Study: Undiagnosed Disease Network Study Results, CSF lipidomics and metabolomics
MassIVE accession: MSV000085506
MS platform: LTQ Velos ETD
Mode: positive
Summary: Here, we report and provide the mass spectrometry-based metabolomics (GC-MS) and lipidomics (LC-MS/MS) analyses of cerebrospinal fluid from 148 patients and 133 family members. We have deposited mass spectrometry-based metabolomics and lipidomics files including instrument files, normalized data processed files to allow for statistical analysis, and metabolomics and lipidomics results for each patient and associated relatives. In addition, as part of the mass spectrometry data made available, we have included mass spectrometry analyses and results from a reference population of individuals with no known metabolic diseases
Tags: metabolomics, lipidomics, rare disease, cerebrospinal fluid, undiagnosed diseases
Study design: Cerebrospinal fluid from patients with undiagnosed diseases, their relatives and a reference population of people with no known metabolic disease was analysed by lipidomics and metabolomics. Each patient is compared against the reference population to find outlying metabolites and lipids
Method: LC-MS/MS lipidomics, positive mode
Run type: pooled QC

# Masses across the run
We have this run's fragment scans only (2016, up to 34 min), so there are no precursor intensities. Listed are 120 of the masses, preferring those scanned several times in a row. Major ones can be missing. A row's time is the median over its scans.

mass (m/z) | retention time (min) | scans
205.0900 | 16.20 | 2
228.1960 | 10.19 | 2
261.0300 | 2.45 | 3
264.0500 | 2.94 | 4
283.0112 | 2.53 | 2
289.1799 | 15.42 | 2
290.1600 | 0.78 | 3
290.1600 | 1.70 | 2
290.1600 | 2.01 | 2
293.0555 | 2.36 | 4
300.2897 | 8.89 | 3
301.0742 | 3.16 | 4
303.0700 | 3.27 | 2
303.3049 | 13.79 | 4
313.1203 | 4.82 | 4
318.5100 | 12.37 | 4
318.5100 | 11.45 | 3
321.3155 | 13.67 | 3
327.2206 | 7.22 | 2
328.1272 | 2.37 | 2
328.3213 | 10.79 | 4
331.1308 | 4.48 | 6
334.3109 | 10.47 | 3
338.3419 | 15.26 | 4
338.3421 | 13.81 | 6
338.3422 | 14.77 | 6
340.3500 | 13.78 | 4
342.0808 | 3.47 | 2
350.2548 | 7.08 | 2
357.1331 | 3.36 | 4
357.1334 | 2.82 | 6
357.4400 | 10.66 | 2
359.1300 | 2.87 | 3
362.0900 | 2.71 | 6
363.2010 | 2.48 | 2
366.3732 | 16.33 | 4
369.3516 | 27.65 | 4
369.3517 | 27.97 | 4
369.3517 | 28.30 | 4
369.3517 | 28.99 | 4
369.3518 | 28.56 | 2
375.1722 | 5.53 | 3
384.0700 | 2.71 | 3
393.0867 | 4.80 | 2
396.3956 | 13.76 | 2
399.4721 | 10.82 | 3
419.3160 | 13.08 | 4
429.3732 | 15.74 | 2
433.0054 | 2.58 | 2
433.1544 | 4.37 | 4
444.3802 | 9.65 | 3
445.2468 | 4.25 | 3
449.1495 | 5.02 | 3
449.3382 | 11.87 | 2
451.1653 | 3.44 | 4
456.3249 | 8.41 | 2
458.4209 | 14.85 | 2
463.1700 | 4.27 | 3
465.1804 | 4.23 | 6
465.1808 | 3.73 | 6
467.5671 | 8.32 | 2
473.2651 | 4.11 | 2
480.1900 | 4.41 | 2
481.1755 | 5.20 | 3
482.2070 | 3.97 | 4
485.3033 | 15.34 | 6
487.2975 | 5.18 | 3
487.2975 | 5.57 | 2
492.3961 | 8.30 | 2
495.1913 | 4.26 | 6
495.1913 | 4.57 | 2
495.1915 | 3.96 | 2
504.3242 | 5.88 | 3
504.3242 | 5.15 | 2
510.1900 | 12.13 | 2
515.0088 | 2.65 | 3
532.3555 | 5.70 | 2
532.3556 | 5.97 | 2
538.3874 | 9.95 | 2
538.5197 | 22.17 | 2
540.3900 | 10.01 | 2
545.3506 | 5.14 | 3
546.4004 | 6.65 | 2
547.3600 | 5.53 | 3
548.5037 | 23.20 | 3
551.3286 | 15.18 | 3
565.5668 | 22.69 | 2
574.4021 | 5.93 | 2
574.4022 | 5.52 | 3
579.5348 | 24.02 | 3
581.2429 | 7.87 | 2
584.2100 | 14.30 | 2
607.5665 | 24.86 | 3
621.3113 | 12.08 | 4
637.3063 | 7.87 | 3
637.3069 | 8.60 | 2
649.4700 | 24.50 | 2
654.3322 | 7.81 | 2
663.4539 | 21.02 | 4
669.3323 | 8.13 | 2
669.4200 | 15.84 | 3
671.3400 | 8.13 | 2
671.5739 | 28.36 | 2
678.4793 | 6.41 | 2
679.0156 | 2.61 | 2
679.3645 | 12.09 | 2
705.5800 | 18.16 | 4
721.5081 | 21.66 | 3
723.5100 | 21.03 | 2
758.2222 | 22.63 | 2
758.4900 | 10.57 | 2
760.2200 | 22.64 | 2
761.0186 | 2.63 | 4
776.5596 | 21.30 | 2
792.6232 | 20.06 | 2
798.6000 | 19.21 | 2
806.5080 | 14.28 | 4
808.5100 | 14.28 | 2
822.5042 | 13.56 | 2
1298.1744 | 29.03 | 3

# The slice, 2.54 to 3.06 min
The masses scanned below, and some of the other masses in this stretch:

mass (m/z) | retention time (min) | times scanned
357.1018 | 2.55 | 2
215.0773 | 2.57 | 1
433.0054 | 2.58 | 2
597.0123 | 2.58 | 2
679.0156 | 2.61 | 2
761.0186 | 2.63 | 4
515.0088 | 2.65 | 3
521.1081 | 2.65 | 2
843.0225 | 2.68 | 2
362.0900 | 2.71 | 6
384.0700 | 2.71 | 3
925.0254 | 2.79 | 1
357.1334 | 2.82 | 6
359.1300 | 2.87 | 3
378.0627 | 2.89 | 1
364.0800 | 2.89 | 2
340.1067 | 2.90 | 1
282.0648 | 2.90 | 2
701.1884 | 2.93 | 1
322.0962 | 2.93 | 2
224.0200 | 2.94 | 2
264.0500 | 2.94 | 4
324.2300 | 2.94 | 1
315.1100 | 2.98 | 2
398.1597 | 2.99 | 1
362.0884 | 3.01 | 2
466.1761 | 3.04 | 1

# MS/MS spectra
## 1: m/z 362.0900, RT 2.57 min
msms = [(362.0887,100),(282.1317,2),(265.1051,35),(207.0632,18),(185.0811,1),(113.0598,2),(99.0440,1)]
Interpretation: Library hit: topiramate; C12H21NO8S; [M+Na]+; CC1(C)OC2COC3(COS(N)(=O)=O)OC(C)(C)OC3C2O1. No standard was run, so an isomer is possible.
Fragment ions: 113.0598: C6H9O2+; 185.0811: C9H13O4+; 207.0632: C9H12NaO4+; 265.1051: C12H18NaO5+; 282.1317: C12H21NNaO5+; 362.0887: C12H21NNaO8S+ (precursor)

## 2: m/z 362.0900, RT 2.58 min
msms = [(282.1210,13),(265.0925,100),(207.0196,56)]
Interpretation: [M+Na]+ of C12H21NO8S; probably topiramate, CC1(C)OC2COC3(COS(N)(=O)=O)OC(C)(C)OC3C2O1 or a near isomer. Class: Dioxolopyrans. This scan alone may not settle the call.
Fragment ions: 265.0925: C10H17O8+

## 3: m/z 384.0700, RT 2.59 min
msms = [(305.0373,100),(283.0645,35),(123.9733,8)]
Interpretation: Tentative formulas, best first: C17H20Cl2N3OS+ 0.14.

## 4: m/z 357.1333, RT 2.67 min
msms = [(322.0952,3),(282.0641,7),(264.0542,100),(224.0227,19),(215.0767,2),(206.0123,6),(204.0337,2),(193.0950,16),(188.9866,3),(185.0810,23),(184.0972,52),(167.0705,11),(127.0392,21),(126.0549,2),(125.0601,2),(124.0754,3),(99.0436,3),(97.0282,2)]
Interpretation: topiramate, C12H21NO8S, [M+NH4]+, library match (level 2). SMILES C1(C)(C)OC2COC3(COS(N)(=O)=O)OC(C)(C)OC3C2O1 Stereochemistry is not determined.
Fragment ions: 99.0436: C5H7O2+; 127.0392: C6H7O3+; 167.0705: C9H11O3+; 184.0972: C9H14NO3+; 185.0810: C9H13O4+; 224.0227: C6H10NO6S+; 264.0542: C9H14NO6S+; 282.0641: C9H16NO7S+; 322.0952: C12H20NO7S+

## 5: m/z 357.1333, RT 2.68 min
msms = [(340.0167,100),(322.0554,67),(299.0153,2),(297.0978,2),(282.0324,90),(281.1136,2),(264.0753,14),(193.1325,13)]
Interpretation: Ion formula C12H25N2O8S+; adduct and structure open. This scan alone may not settle the call. Some main peaks are unassigned, so the spectrum may be mixed.

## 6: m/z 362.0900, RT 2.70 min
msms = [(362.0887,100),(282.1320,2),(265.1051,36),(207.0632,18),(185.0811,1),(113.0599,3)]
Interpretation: Level 2: topiramate | C12H21NO8S | [M+Na]+ | CC1(C)OC2COC3(COS(N)(=O)=O)OC(C)(C)OC3C2O1 No standard was run, so an isomer is possible. Belongs to Organoheterocyclic compounds / Dioxolopyrans.
Fragment ions: 113.0599: C6H9O2+; 185.0811: C9H13O4+; 207.0632: C9H12NaO4+; 265.1051: C12H18NaO5+; 282.1320: C12H21NNaO5+; 362.0887: C12H21NNaO8S+ (precursor)

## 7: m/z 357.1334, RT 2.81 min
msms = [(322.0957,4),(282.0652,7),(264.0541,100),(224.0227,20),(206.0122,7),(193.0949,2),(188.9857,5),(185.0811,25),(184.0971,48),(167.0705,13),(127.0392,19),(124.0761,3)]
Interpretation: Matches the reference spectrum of topiramate. Formula C12H21NO8S, ion [M+NH4]+, structure CC1(C)OC2COC3(COS(N)(=O)=O)OC(C)(C)OC3C2O1. No standard was run, so an isomer is possible. (Organoheterocyclic compounds / Dioxolopyrans).
Fragment ions: 127.0392: C6H7O3+; 167.0705: C9H11O3+; 184.0971: C9H14NO3+; 185.0811: C9H13O4+; 224.0227: C6H10NO6S+; 264.0541: C9H14NO6S+; 282.0652: C9H16NO7S+; 322.0957: C12H20NO7S+

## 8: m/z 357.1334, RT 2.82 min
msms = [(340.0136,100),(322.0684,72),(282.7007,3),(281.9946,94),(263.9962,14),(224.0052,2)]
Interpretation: Ion formula C12H25N2O8S+; adduct and structure open. This scan alone may not settle the call. Some main peaks are unassigned, so the spectrum may be mixed.

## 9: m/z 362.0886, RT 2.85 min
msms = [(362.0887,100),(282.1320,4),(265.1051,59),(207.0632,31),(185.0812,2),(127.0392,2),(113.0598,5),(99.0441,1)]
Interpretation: Neutral formula C12H21NO8S ([M+Na]+); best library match topiramate, SMILES CC1(C)OC2COC3(COS(N)(=O)=O)OC(C)(C)OC3C2O1. Isomers are not excluded. Class: Organoheterocyclic compounds / Dioxolopyrans.
Fragment ions: 113.0598: C6H9O2+; 185.0812: C9H13O4+; 207.0632: C9H12NaO4+; 265.1051: C12H18NaO5+; 282.1320: C12H21NNaO5+; 362.0887: C12H21NNaO8S+ (precursor)

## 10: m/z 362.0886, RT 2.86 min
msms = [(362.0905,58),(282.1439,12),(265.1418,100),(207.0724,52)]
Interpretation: Ion formula C12H21NNaO8S+; adduct and structure open. This scan alone may not settle the call. Some main peaks are unassigned, so the spectrum may be mixed.

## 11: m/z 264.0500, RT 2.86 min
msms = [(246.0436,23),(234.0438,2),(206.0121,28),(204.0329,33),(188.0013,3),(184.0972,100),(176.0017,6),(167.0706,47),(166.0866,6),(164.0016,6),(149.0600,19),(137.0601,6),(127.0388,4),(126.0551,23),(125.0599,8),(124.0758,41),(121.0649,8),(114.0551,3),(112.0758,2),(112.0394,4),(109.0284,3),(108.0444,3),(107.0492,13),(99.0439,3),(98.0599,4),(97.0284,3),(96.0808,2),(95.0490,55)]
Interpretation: By mass alone: 126.0551 C6H8NO2+, 125.0599 C7H9O2+, 124.0758 C7H10NO+, 121.0649 C8H9O+, 107.0492 C7H7O+.

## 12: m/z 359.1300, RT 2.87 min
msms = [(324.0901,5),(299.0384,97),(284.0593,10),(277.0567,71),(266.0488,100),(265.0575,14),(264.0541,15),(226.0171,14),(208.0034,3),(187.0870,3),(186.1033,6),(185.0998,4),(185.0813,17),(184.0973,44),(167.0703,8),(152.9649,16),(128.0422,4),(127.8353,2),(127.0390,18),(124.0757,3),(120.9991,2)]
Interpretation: Ion formula probably C12H25N2O8S+. What was isolated is the M+2 isotope of that ion.

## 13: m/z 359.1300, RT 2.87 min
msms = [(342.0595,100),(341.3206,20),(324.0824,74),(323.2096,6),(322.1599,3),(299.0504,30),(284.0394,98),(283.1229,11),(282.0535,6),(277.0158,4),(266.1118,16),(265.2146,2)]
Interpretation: Ion formula probably C12H25N2O8S+. What was isolated is the M+2 isotope of that ion.

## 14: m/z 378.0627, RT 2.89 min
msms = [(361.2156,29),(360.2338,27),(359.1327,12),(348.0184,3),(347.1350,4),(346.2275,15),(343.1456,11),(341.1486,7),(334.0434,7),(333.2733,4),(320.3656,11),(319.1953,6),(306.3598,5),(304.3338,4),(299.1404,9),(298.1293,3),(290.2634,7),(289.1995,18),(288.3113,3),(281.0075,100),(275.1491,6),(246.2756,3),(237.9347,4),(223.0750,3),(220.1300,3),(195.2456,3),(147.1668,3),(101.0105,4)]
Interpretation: This mass peaks at the same time as that of scan 4, and the two masses fit one molecule, C12H21NO8S, as [M+NH4]+ there and [M+K]+ here. The ion is then C12H21KNO8S+.

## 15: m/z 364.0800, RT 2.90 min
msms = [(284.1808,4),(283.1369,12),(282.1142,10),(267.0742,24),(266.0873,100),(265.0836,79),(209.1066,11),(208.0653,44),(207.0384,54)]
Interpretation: Tentative formulas, best first: C13H19NO9P+ 0.45.

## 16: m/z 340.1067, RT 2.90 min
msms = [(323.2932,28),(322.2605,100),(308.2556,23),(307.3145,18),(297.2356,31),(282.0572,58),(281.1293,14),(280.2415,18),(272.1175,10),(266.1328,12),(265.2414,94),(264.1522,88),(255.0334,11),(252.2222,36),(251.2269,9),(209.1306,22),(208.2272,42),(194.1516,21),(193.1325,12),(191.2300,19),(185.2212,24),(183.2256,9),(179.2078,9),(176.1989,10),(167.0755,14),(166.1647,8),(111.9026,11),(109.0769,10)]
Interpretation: Ion formula C12H22NO8S+; adduct and structure open. This ion alone may not settle the call.

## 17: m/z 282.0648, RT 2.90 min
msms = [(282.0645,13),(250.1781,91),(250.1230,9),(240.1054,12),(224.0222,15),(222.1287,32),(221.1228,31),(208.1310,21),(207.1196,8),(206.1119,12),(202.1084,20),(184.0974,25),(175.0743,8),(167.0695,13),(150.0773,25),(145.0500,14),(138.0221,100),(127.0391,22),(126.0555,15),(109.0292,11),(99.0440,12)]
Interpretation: Ion formula probably C9H16NO7S+. This ion alone may not settle the call.

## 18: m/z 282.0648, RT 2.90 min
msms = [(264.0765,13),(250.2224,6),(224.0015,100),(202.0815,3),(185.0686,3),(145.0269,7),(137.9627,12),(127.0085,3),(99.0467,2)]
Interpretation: Ion formula probably C9H16NO7S+. This ion alone may not settle the call. Some main peaks are unassigned, so the spectrum may be mixed.

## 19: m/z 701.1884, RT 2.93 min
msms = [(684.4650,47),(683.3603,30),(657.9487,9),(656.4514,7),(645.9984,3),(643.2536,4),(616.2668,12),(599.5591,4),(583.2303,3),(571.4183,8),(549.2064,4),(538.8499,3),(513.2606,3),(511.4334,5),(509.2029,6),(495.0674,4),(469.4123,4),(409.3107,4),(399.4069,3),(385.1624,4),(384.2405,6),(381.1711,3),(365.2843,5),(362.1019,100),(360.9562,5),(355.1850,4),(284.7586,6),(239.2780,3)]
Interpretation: [2M+Na]+ of C12H21NO8S; probably topiramate, CC1(C)OC2COC3(COS(N)(=O)=O)OC(C)(C)OC3C2O1 or a near isomer. Class: Dioxolopyrans. This ion alone may not settle the call.

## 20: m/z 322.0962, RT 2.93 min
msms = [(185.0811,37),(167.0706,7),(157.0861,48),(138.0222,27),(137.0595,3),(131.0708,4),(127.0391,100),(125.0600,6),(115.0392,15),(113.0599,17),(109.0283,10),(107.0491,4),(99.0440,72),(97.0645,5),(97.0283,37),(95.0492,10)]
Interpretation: Tentative formulas, best first: C12H20NO7S+ 0.83. If C12H20NO7S+: assigned product ions: 185.0811 C9H13O4+, 167.0706 C9H11O3+, 157.0861 C8H13O3+, 138.0222 C3H8NO3S+, 131.0708 C6H11O3+, 127.0391 C6H7O3+, 125.0600 C7H9O2+, 115.0392 C5H7O3+, 113.0599 C6H9O2+, 109.0283 C6H5O2+, 99.0440 C5H7O2+, 97.0645 C6H9O+, 97.0283 C5H5O2+, 95.0492 C6H7O+.

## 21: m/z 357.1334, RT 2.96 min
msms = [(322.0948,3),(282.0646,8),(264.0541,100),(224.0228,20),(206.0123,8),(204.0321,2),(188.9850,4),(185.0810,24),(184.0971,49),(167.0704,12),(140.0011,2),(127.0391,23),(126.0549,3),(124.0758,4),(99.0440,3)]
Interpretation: topiramate, C12H21NO8S, [M+NH4]+, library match (level 2). SMILES CC1(C)OC2COC3(COS(N)(=O)=O)OC(C)(C)OC3C2O1 A positional isomer or stereoisomer could give the same spectrum. Class: Organoheterocyclic compounds / Dioxolopyrans.
Fragment ions: 99.0440: C5H7O2+; 127.0391: C6H7O3+; 167.0704: C9H11O3+; 184.0971: C9H14NO3+; 185.0810: C9H13O4+; 224.0228: C6H10NO6S+; 264.0541: C9H14NO6S+; 282.0646: C9H16NO7S+; 322.0948: C12H20NO7S+

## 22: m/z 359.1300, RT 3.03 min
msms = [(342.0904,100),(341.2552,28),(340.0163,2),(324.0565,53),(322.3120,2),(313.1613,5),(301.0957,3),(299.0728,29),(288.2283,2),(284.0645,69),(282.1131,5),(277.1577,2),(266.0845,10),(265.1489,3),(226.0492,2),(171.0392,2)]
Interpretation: Ion formula probably C12H25N2O8S+. What was isolated is the M+2 isotope of that ion.

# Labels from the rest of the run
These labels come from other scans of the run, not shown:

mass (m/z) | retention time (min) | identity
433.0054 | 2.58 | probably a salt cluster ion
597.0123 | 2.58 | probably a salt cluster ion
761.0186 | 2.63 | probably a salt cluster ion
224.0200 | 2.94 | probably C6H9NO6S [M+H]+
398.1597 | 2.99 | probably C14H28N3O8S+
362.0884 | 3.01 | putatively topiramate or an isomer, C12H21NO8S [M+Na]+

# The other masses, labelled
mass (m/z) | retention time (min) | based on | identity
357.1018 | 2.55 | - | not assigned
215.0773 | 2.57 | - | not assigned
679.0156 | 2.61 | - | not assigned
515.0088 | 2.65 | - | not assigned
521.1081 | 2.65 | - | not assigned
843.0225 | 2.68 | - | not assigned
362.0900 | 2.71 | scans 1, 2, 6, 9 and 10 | putatively topiramate or an isomer, C12H21NO8S [M+Na]+
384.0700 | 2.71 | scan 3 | not assigned
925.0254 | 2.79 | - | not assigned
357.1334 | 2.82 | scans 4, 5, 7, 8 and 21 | putatively topiramate or an isomer, C12H21NO8S [M+NH4]+
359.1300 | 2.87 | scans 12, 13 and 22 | perhaps an isotope peak of C12H25N2O8S+
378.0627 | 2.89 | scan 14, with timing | probably [M+K]+ of the molecule that gives 357.1334 (putatively topiramate or an isomer)
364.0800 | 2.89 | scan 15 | not assigned
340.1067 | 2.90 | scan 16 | probably C12H22NO8S+
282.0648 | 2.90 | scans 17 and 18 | tentatively C9H16NO7S+
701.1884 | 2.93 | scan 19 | likely topiramate or an isomer, C12H21NO8S [2M+Na]+
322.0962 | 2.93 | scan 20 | not assigned
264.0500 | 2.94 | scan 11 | not assigned
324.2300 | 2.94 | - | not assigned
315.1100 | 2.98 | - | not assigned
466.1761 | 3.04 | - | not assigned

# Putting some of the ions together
- At 2.82 min, 2 masses probably come from one molecule, putatively topiramate or an isomer (C12H21NO8S): 357.1334 [M+NH4]+ and 378.0627 [M+K]+.